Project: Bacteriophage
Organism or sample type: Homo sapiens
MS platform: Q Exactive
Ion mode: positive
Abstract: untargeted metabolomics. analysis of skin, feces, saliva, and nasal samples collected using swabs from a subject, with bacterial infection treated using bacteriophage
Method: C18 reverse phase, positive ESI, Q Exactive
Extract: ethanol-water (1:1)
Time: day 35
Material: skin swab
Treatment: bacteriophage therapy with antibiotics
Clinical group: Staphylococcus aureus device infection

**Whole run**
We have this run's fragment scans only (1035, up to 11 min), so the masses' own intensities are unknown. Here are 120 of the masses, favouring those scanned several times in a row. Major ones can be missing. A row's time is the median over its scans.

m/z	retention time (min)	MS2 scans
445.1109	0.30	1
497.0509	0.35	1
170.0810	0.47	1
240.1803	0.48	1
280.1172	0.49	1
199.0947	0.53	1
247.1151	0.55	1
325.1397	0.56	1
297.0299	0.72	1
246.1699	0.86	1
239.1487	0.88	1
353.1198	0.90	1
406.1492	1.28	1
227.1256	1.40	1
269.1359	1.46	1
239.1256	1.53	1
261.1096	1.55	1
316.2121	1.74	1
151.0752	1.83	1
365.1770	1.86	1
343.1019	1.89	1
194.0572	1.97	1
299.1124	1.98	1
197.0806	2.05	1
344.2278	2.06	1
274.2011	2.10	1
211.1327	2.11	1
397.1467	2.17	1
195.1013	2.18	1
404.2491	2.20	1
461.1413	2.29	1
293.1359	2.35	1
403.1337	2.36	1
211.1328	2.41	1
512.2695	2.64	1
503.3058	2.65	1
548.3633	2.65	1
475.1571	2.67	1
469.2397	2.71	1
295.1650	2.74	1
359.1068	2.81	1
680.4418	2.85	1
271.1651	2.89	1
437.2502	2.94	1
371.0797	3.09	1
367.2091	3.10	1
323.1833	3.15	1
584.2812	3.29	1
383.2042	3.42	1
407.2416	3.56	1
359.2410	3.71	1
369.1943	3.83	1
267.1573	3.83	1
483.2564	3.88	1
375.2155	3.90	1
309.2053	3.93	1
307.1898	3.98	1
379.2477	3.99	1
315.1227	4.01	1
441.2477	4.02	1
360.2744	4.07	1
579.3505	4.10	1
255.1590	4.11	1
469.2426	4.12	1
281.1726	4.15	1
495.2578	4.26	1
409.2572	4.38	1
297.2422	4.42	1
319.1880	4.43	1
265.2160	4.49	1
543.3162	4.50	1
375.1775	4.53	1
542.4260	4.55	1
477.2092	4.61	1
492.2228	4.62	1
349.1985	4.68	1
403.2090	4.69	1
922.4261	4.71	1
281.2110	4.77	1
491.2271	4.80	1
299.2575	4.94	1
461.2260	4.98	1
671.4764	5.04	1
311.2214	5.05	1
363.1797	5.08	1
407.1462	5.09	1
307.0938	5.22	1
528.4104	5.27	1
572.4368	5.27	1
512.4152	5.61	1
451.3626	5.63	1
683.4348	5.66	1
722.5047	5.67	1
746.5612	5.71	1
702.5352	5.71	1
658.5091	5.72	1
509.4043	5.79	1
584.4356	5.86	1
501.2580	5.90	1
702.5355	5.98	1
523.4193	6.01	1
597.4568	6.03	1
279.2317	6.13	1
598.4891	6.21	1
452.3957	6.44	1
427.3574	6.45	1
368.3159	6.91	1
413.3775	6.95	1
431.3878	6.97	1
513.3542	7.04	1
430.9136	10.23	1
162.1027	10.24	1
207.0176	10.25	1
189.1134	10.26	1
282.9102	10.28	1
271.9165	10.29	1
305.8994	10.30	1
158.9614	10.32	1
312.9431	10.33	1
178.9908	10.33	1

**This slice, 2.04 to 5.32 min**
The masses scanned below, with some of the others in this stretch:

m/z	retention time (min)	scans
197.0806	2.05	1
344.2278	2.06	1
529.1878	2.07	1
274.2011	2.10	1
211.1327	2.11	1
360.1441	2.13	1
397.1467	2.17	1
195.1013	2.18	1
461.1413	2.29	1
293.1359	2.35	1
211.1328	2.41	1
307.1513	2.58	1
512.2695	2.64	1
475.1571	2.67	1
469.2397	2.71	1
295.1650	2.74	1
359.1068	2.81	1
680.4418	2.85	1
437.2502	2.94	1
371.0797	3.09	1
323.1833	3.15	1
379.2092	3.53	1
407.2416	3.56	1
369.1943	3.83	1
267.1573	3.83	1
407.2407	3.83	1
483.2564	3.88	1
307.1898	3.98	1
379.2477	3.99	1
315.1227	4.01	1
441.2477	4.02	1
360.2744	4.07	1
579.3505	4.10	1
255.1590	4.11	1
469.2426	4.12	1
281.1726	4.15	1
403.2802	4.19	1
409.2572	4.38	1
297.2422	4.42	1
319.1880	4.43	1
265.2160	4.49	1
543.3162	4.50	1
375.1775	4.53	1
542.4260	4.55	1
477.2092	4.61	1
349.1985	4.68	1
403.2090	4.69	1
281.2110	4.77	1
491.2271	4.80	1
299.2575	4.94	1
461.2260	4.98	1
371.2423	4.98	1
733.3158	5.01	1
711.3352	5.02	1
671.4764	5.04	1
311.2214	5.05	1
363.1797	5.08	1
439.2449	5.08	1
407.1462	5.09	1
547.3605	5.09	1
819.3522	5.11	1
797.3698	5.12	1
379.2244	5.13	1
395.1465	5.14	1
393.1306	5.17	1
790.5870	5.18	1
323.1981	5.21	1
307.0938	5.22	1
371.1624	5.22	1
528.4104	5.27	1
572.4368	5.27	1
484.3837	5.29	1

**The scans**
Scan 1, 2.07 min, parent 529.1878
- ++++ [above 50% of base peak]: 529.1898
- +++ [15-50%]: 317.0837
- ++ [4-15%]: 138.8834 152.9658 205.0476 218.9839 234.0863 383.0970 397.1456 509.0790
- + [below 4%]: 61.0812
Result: C22H34NaO13+; most likely C22H34O13 as [M+Na]+. No structure assigned. This scan alone may not settle the call.
Fragment ions: m/z 529.1898 precursor; m/z 317.0837 C11H18NaO9+; m/z 234.0863 C11H15NaO4+•; m/z 205.0476 C9H10NaO4+

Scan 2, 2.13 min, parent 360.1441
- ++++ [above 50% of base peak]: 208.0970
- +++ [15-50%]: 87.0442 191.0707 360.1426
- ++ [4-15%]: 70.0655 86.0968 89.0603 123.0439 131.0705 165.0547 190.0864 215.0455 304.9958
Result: C19H22NO6+; most likely C19H21NO6 as [M+H]+. No structure assigned. Class: Flavonoids.
Chance of each structure for C19H21NO6 [M+H]+: Oc1ccc(C2Oc3cc(O)c(C4CCCN4)c(O)c3CC2O)cc1O (in silico), p=12%; Oc1ccc(C2Oc3c(c(O)cc(O)c3C3CCCN3)CC2O)cc1O (in silico), p=3%; other, p=85%
Fragment ions: m/z 360.1426 precursor; m/z 208.0970 C11H14NO3+ (loss of C8H8O3); m/z 191.0707 C11H11O3+ (loss of C8H11NO3); m/z 190.0864 C11H12NO2+ (loss of C8H10O4); m/z 165.0547 C9H9O3+ (loss of C10H13NO3); m/z 131.0705 C6H11O3+; m/z 123.0439 C7H7O2+; m/z 89.0603 C4H9O2+; m/z 87.0442 C4H7O2+; m/z 86.0968 C5H12N+; m/z 70.0655 C4H8N+

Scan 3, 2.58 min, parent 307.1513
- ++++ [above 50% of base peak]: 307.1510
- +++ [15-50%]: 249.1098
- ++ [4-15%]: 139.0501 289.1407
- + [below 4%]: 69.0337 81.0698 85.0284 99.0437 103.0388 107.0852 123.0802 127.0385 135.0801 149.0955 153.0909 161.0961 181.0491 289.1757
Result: C15H24NaO5+; most likely C15H24O5 as [M+Na]+. No structure assigned.
Fragment ions: m/z 307.1510 precursor; m/z 289.1407 C15H22NaO4+ (loss of H2O); m/z 249.1098 C12H18NaO4+ (loss of C3H6O); m/z 181.0491 C9H9O4+; m/z 161.0961 C11H13O+; m/z 153.0909 C9H13O2+ (loss of C6H11NaO3); m/z 149.0955 C10H13O+ (loss of C5H11NaO4); m/z 135.0801 C9H11O+ (loss of C6H13NaO4); m/z 127.0385 C6H7O3+ (loss of C9H17NaO2); m/z 123.0802 C8H11O+ (loss of C7H13NaO4); m/z 107.0852 C8H11+; m/z 103.0388 C4H7O3+; m/z 99.0437 C5H7O2+; m/z 85.0284 C4H5O2+; m/z 81.0698 C6H9+; m/z 69.0337 C4H5O+

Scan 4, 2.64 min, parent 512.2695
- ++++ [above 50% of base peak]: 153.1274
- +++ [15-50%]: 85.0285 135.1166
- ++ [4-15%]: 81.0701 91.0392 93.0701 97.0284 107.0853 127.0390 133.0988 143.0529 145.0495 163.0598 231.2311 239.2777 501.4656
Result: C22H42NO12+; most likely C22H38O12 as [M+NH4]+. No structure assigned.
Fragment ions: m/z 231.2311 C14H31O2+; m/z 163.0598 C6H11O5+; m/z 153.1274 C10H17O+; m/z 145.0495 C6H9O4+; m/z 135.1166 C10H15+; m/z 127.0390 C6H7O3+; m/z 107.0853 C8H11+; m/z 97.0284 C5H5O2+; m/z 93.0701 C7H9+; m/z 91.0392 C3H7O3+; m/z 85.0285 C4H5O2+; m/z 81.0701 C6H9+

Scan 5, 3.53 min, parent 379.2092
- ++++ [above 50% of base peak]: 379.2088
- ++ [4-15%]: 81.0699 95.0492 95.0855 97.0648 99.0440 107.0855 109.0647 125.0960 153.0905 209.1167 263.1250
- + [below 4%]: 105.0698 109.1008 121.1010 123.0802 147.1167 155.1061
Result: Composition C19H32NaO6+; not identified further. This ion alone may not settle the call.
Fragment ions: m/z 379.2088 precursor; m/z 263.1250 C13H20NaO4+ (loss of C6H12O2); m/z 209.1167 C12H17O3+ (loss of C7H15NaO3); m/z 155.1061 C9H15O2+; m/z 153.0905 C9H13O2+; m/z 147.1167 C11H15+; m/z 125.0960 C8H13O+; m/z 123.0802 C8H11O+; m/z 121.1010 C9H13+; m/z 109.1008 C8H13+; m/z 109.0647 C7H9O+; m/z 107.0855 C8H11+; m/z 105.0698 C8H9+; m/z 99.0440 C5H7O2+; m/z 97.0648 C6H9O+; m/z 95.0855 C7H11+; m/z 95.0492 C6H7O+; m/z 81.0699 C6H9+

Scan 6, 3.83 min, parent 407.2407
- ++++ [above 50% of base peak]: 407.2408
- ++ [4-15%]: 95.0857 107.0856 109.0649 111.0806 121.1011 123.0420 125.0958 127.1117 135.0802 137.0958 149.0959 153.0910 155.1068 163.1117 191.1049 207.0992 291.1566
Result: Tentative composition C21H36NaO6+. This scan alone may not settle the call.
Fragment ions: m/z 407.2408 precursor; m/z 291.1566 C15H24NaO4+ (loss of C6H12O2); m/z 207.0992 C10H16NaO3+; m/z 191.1049 C10H16NaO2+; m/z 163.1117 C11H15O+; m/z 155.1068 C9H15O2+; m/z 153.0910 C9H13O2+; m/z 149.0959 C10H13O+; m/z 137.0958 C9H13O+; m/z 135.0802 C9H11O+; m/z 127.1117 C8H15O+; m/z 125.0958 C8H13O+; m/z 123.0420 C5H8NaO2+; m/z 121.1011 C9H13+; m/z 111.0806 C7H11O+; m/z 109.0649 C7H9O+; m/z 107.0856 C8H11+; m/z 95.0857 C7H11+

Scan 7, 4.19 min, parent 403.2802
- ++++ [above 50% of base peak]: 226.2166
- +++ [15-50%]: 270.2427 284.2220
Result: C20H39N2O6+; most likely C20H38N2O6 as [M+H]+. No structure assigned.
Chance of each structure for C20H38N2O6 [M+H]+: CCCCCCCCCCCC(=O)N(CCO)CCN(CC(=O)O)CC(=O)O, p=28%; CCCCCCCCCCCC(=O)NCCN(CCOCC(=O)O)CC(=O)O, p=8%; other, p=64%
Fragment ions: m/z 284.2220 C16H30NO3+ (loss of C4H9NO3); m/z 270.2427 C16H32NO2+ (loss of C4H7NO4); m/z 226.2166 C14H28NO+ (loss of C6H11NO5)

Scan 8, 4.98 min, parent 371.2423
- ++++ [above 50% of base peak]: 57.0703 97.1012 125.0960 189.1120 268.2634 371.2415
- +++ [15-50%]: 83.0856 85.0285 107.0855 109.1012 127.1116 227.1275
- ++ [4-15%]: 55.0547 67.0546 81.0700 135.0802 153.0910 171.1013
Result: Tentative composition C20H35O6+.
Fragment ions: m/z 371.2415 precursor; m/z 227.1275 C12H19O4+ (loss of C8H16O2); m/z 189.1120 C9H17O4+ (loss of C11H18O2); m/z 171.1013 C9H15O3+; m/z 153.0910 C9H13O2+; m/z 135.0802 C9H11O+; m/z 127.1116 C8H15O+; m/z 125.0960 C8H13O+; m/z 109.1012 C8H13+; m/z 107.0855 C8H11+; m/z 97.1012 C7H13+; m/z 85.0285 C4H5O2+; m/z 83.0856 C6H11+; m/z 81.0700 C6H9+; m/z 67.0546 C5H7+; m/z 57.0703 C4H9+; m/z 55.0547 C4H7+

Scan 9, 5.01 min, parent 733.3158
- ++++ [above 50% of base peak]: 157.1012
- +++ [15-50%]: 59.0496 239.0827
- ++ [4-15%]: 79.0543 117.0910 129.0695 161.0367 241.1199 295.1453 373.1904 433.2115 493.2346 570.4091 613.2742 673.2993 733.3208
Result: Small ions: 157.1012 C12H13+, 129.0695 C10H9+, 117.0910 C6H13O2+, 79.0543 C6H7+, 59.0496 C3H7O+. No formula scored well. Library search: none.

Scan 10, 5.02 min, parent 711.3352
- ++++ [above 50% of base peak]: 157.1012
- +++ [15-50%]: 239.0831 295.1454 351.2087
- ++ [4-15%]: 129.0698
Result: Small ions: 157.1012 C12H13+, 129.0698 C10H9+. No formula scored well. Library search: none.

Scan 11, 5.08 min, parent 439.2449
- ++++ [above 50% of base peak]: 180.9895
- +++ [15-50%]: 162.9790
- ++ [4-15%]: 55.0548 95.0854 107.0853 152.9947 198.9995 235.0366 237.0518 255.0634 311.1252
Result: C20H40O8P+; most likely C20H39O8P as [M+H]+. No structure assigned.
Chance of each structure for C20H39O8P [M+H]+: CCCCOC(=O)C(CC(=O)OCCCCO)P(=O)(OCCCC)OCCCC (in silico), p=12%; CCCCOC(=O)C(CC(=O)OCC(O)CC)P(=O)(OCCCC)OCCCC (in silico), p=3%; other, p=85%
Fragment ions: m/z 311.1252 C12H24O7P+ (loss of C8H16O); m/z 255.0634 C8H16O7P+ (loss of C12H24O); m/z 237.0518 C8H14O6P+; m/z 235.0366 C8H12O6P+; m/z 198.9995 C4H8O7P+; m/z 180.9895 C4H6O6P+; m/z 162.9790 C4H4O5P+; m/z 152.9947 C3H6O5P+; m/z 107.0853 C8H11+; m/z 95.0854 C7H11+; m/z 55.0548 C4H7+

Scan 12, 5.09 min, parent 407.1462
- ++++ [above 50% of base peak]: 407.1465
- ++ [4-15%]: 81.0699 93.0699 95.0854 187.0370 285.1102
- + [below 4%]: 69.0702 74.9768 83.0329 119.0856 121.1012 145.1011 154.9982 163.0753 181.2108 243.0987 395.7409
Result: Tentative composition C22H24NaO6+.
Fragment ions: m/z 407.1465 precursor; m/z 285.1102 C15H18NaO4+ (loss of C7H6O2); m/z 243.0987 C13H16NaO3+ (loss of C9H8O3); m/z 187.0370 C9H8NaO3+; m/z 163.0753 C10H11O2+; m/z 145.1011 C11H13+; m/z 121.1012 C9H13+; m/z 119.0856 C9H11+; m/z 95.0854 C7H11+; m/z 93.0699 C7H9+; m/z 81.0699 C6H9+; m/z 69.0702 C5H9+

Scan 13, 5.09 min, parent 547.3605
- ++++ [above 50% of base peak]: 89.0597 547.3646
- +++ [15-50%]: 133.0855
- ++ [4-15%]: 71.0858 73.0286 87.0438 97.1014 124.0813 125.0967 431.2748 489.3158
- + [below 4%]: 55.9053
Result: Small ions: 133.0855 C6H13O3+, 97.1014 C7H13+, 89.0597 C4H9O2+, 87.0438 C4H7O2+, 73.0286 C3H5O2+, 71.0858 C5H11+. Tentative formulas, best first: C30H52NaO7+, score 0.42. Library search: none.

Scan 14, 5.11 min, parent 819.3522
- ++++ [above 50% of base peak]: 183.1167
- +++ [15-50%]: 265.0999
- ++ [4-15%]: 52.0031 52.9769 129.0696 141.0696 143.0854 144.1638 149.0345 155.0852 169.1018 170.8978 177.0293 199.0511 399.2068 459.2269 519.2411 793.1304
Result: Small ions: 155.0852 C12H11+, 143.0854 C11H11+, 141.0696 C11H9+, 129.0696 C10H9+. No formula scored well. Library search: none.

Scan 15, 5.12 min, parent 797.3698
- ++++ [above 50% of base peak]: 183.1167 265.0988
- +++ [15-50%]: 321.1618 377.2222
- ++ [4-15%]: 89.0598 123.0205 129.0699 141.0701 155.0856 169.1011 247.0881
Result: Small ions: 169.1011 C13H13+, 155.0856 C12H11+, 141.0701 C11H9+, 89.0598 C4H9O2+. No formula scored well. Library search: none.

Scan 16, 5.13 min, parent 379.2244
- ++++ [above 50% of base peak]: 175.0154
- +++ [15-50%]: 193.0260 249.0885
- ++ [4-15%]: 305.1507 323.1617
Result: Tentative formulas, best first: C18H36O6P+, score 0.53. Top candidate: [M+H]+ of C18H35O6P. Assuming C18H36O6P+: fragment formulas: 323.1617 C14H28O6P+, 305.1507 C14H26O5P+, 249.0885 C10H18O5P+, 193.0260 C6H10O5P+, 175.0154 C6H8O4P+. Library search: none.

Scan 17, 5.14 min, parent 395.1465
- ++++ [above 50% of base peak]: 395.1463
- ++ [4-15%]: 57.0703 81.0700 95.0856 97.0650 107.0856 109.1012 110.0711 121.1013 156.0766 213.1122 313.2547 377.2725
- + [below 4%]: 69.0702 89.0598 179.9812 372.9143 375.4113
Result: Tentative composition C21H24NaO6+.
Fragment ions: m/z 395.1463 precursor; m/z 213.1122 C11H17O4+ (loss of C10H7NaO2); m/z 121.1013 C9H13+; m/z 109.1012 C8H13+; m/z 107.0856 C8H11+; m/z 97.0650 C6H9O+; m/z 95.0856 C7H11+; m/z 81.0700 C6H9+; m/z 69.0702 C5H9+; m/z 57.0703 C4H9+

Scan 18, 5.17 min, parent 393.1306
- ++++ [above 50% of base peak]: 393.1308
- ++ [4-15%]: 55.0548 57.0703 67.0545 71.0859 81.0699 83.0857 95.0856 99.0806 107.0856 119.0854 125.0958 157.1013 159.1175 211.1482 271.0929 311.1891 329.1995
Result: Tentative composition C21H22NaO6+. This scan alone may not settle the call.
Chance of each structure for C21H22O6 [M+Na]+: Sterenin G, CC(C)=CCc1c(OC(=O)c2c(C)cc(O)cc2O)cc(C)c(C=O)c1O, p=25%; other, p=75%
Fragment ions: m/z 393.1308 precursor; m/z 211.1482 C16H19+ (loss of C5H3NaO6); m/z 159.1175 C12H15+; m/z 157.1013 C12H13+; m/z 125.0958 C8H13O+; m/z 119.0854 C9H11+; m/z 107.0856 C8H11+; m/z 99.0806 C6H11O+; m/z 95.0856 C7H11+; m/z 83.0857 C6H11+; m/z 81.0699 C6H9+; m/z 71.0859 C5H11+; m/z 67.0545 C5H7+; m/z 57.0703 C4H9+; m/z 55.0548 C4H7+

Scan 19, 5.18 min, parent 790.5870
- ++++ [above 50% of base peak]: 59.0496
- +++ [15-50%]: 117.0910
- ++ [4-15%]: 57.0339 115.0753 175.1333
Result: [M+NH4]+ of C39H80O14, probably CC(O)COC(C)COC(C)COC(C)COC(C)COC(C)COC(C)COC(C)COC(C)COC(C)COC(C)COC(C)COC(C)CO. Class: Organooxygen compounds.
Chance of each structure for C39H80O14 [M+NH4]+: CC(O)COC(C)COC(C)COC(C)COC(C)COC(C)COC(C)COC(C)COC(C)COC(C)COC(C)COC(C)COC(C)CO, p=77%; other, p=23%
Fragment ions: m/z 175.1333 C9H19O3+; m/z 117.0910 C6H13O2+; m/z 115.0753 C6H11O2+; m/z 59.0496 C3H7O+; m/z 57.0339 C3H5O+

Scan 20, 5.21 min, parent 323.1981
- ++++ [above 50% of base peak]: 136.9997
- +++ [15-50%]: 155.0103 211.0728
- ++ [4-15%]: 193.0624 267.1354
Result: [M+H]+ of C15H31O5P, probably butyl 3-dibutoxyphosphorylpropanoate, CCCCOC(=O)CCP(=O)(OCCCC)OCCCC. Class: Organic phosphonic acids and derivatives.
Chance of each structure for C15H31O5P [M+H]+: butyl 3-dibutoxyphosphorylpropanoate, CCCCOC(=O)CCP(=O)(OCCCC)OCCCC, p=73%; other, p=27%
Fragment ions: m/z 267.1354 C11H24O5P+ (loss of C4H8); m/z 211.0728 C7H16O5P+ (loss of C8H16); m/z 193.0624 C7H14O4P+ (loss of C8H18O); m/z 155.0103 C3H8O5P+ (loss of C12H24); m/z 136.9997 C3H6O4P+ (loss of C12H26O)

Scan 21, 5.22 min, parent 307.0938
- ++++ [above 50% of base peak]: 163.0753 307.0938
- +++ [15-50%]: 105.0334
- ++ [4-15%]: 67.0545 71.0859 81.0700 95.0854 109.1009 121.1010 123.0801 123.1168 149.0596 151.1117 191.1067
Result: C17H16NaO4+; most likely C17H16O4 as [M+Na]+. No structure assigned.
Chance of each structure for C17H16O4 [M+Na]+: CC(COC(=O)c1ccccc1)OC(=O)c1ccccc1, p=47%; 3-benzoyloxypropyl benzoate, O=C(OCCCOC(=O)c1ccccc1)c1ccccc1, p=14%; other, p=39%
Fragment ions: m/z 307.0938 precursor; m/z 163.0753 C10H11O2+ (loss of C7H5NaO2); m/z 149.0596 C9H9O2+ (loss of C8H7NaO2); m/z 123.0801 C8H11O+ (loss of C9H5NaO3); m/z 121.1010 C9H13+ (loss of C8H3NaO4); m/z 105.0334 C7H5O+; m/z 95.0854 C7H11+; m/z 81.0700 C6H9+; m/z 71.0859 C5H11+; m/z 67.0545 C5H7+

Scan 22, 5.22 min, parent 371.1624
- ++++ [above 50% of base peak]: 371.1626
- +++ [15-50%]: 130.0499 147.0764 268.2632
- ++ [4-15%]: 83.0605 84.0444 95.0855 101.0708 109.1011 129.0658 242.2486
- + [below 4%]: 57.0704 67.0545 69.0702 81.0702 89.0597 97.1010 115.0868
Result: Small ions: 147.0764 C5H11N2O3+, 130.0499 C5H8NO3+, 129.0658 C5H9N2O2+, 115.0868 C5H11N2O+, 109.1011 C8H13+, 101.0708 C4H9N2O+, 97.1010 C7H13+, 95.0855 C7H11+, 89.0597 C4H9O2+, 84.0444 C4H6NO+, 83.0605 C4H7N2+, 81.0702 C6H9+, 69.0702 C5H9+, 67.0545 C5H7+. No formula scored well. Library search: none.

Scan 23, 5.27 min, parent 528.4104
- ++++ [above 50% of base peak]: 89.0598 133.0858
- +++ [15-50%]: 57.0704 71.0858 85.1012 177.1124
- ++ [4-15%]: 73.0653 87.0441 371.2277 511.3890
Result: Likely CCCCCCCCCCOCCOCCOCCOCCOCCOCCOCCOCCO or a close isomer (C26H54O9, [M+NH4]+). Class: Organooxygen compounds.
Fragment ions: m/z 371.2277 C16H35O9+ (loss of C10H23N); m/z 177.1124 C8H17O4+; m/z 133.0858 C6H13O3+; m/z 89.0598 C4H9O2+; m/z 87.0441 C4H7O2+; m/z 85.1012 C6H13+; m/z 73.0653 C4H9O+; m/z 71.0858 C5H11+; m/z 57.0704 C4H9+

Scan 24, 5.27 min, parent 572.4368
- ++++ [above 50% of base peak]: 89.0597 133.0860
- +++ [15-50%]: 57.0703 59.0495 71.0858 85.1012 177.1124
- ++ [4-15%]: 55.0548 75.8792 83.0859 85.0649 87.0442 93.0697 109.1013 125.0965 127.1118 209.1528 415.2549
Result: C28H62NO10+; most likely C28H58O10 as [M+NH4]+. No structure assigned. Class: Organooxygen compounds.
Chance of each structure for C28H58O10 [M+NH4]+: CCCCCCCCCCOCCOCCOCCOCCOCCOCCOCCOCCOCCO, p=53%; CC(C)CCCCCCCOCCOCCOCCOCCOCCOCCOCCOCCOCCO, p=4%; other, p=43%
Fragment ions: m/z 415.2549 C18H39O10+ (loss of C10H23N); m/z 209.1528 C13H21O2+; m/z 177.1124 C8H17O4+; m/z 133.0860 C6H13O3+; m/z 127.1118 C8H15O+; m/z 125.0965 C8H13O+; m/z 109.1013 C8H13+; m/z 93.0697 C7H9+; m/z 89.0597 C4H9O2+; m/z 87.0442 C4H7O2+; m/z 85.1012 C6H13+; m/z 85.0649 C5H9O+; m/z 83.0859 C6H11+; m/z 71.0858 C5H11+; m/z 59.0495 C3H7O+; m/z 57.0703 C4H9+; m/z 55.0548 C4H7+

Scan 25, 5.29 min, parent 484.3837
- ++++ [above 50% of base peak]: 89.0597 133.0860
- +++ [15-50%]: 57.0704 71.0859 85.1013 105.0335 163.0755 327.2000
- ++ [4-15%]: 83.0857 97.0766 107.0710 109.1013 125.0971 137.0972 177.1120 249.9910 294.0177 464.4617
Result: Tentatively CCCCCCCCCCOCCOCCOCCOCCOCCOCCOCCO or a related isomer (C24H50O8, [M+NH4]+). Class: Organooxygen compounds.
Fragment ions: m/z 177.1120 C8H17O4+; m/z 163.0755 C10H11O2+; m/z 133.0860 C6H13O3+; m/z 125.0971 C8H13O+; m/z 109.1013 C8H13+; m/z 107.0710 C4H11O3+; m/z 105.0335 C7H5O+; m/z 89.0597 C4H9O2+; m/z 85.1013 C6H13+; m/z 83.0857 C6H11+; m/z 71.0859 C5H11+; m/z 57.0704 C4H9+

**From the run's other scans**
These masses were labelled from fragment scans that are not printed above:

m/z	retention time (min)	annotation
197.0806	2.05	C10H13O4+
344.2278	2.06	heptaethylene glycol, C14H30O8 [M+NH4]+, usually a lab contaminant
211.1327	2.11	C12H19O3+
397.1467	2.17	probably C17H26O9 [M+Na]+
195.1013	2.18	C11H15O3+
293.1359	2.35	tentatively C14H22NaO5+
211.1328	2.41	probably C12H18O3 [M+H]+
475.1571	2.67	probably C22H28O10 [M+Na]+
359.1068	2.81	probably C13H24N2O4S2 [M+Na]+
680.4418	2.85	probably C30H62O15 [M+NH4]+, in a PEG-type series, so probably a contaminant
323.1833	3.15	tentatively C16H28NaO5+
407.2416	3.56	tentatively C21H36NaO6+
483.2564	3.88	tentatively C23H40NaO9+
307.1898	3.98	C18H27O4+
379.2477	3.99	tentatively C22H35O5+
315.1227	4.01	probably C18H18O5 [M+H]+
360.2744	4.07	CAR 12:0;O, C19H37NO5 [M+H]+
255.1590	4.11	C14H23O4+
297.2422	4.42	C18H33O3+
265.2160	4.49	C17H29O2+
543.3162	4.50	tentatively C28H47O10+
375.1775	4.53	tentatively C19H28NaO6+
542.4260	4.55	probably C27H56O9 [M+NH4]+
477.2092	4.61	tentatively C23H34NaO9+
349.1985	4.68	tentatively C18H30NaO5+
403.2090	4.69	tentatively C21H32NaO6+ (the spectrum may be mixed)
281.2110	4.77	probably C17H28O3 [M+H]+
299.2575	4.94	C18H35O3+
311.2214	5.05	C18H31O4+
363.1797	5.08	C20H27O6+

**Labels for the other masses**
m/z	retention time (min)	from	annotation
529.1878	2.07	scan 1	probably C22H34O13 [M+Na]+
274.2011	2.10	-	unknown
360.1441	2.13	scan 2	probably C19H21NO6 [M+H]+
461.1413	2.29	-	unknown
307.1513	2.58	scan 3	probably C15H24O5 [M+Na]+
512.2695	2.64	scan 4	probably C22H38O12 [M+NH4]+
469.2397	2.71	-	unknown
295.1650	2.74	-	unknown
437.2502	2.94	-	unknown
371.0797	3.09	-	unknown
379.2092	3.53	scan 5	probably C19H32NaO6+
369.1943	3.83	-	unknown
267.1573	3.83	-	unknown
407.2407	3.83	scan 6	tentatively C21H36NaO6+
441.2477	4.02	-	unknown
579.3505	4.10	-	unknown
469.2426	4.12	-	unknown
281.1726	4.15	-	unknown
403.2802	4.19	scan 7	probably C20H38N2O6 [M+H]+
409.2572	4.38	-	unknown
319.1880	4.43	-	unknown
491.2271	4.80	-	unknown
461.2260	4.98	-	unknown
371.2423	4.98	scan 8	tentatively C20H35O6+
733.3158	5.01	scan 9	unknown
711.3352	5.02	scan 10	unknown
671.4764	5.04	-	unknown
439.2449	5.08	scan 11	probably C20H39O8P [M+H]+
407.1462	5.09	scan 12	tentatively C22H24NaO6+
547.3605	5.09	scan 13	unknown
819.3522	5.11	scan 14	unknown
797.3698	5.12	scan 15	unknown
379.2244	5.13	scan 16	unknown
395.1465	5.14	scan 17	tentatively C21H24NaO6+
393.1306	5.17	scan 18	tentatively C21H22NaO6+
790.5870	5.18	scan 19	likely CC(O)COC(C)COC(C)COC(C)COC(C)COC(C)COC(C)COC(C)COC(C)COC(C)COC(C)COC(C)COC(C)CO, C39H80O14 [M+NH4]+, usually a lab contaminant
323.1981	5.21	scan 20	likely butyl 3-dibutoxyphosphorylpropanoate, C15H31O5P [M+H]+, usually a lab contaminant
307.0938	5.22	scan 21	probably C17H16O4 [M+Na]+
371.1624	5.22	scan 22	unknown
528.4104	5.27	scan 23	likely CCCCCCCCCCOCCOCCOCCOCCOCCOCCOCCOCCO or an isomer, C26H54O9 [M+NH4]+, usually a lab contaminant
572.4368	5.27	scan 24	probably C28H58O10 [M+NH4]+
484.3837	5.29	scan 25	tentatively CCCCCCCCCCOCCOCCOCCOCCOCCOCCOCCO or an isomer, C24H50O8 [M+NH4]+, usually a lab contaminant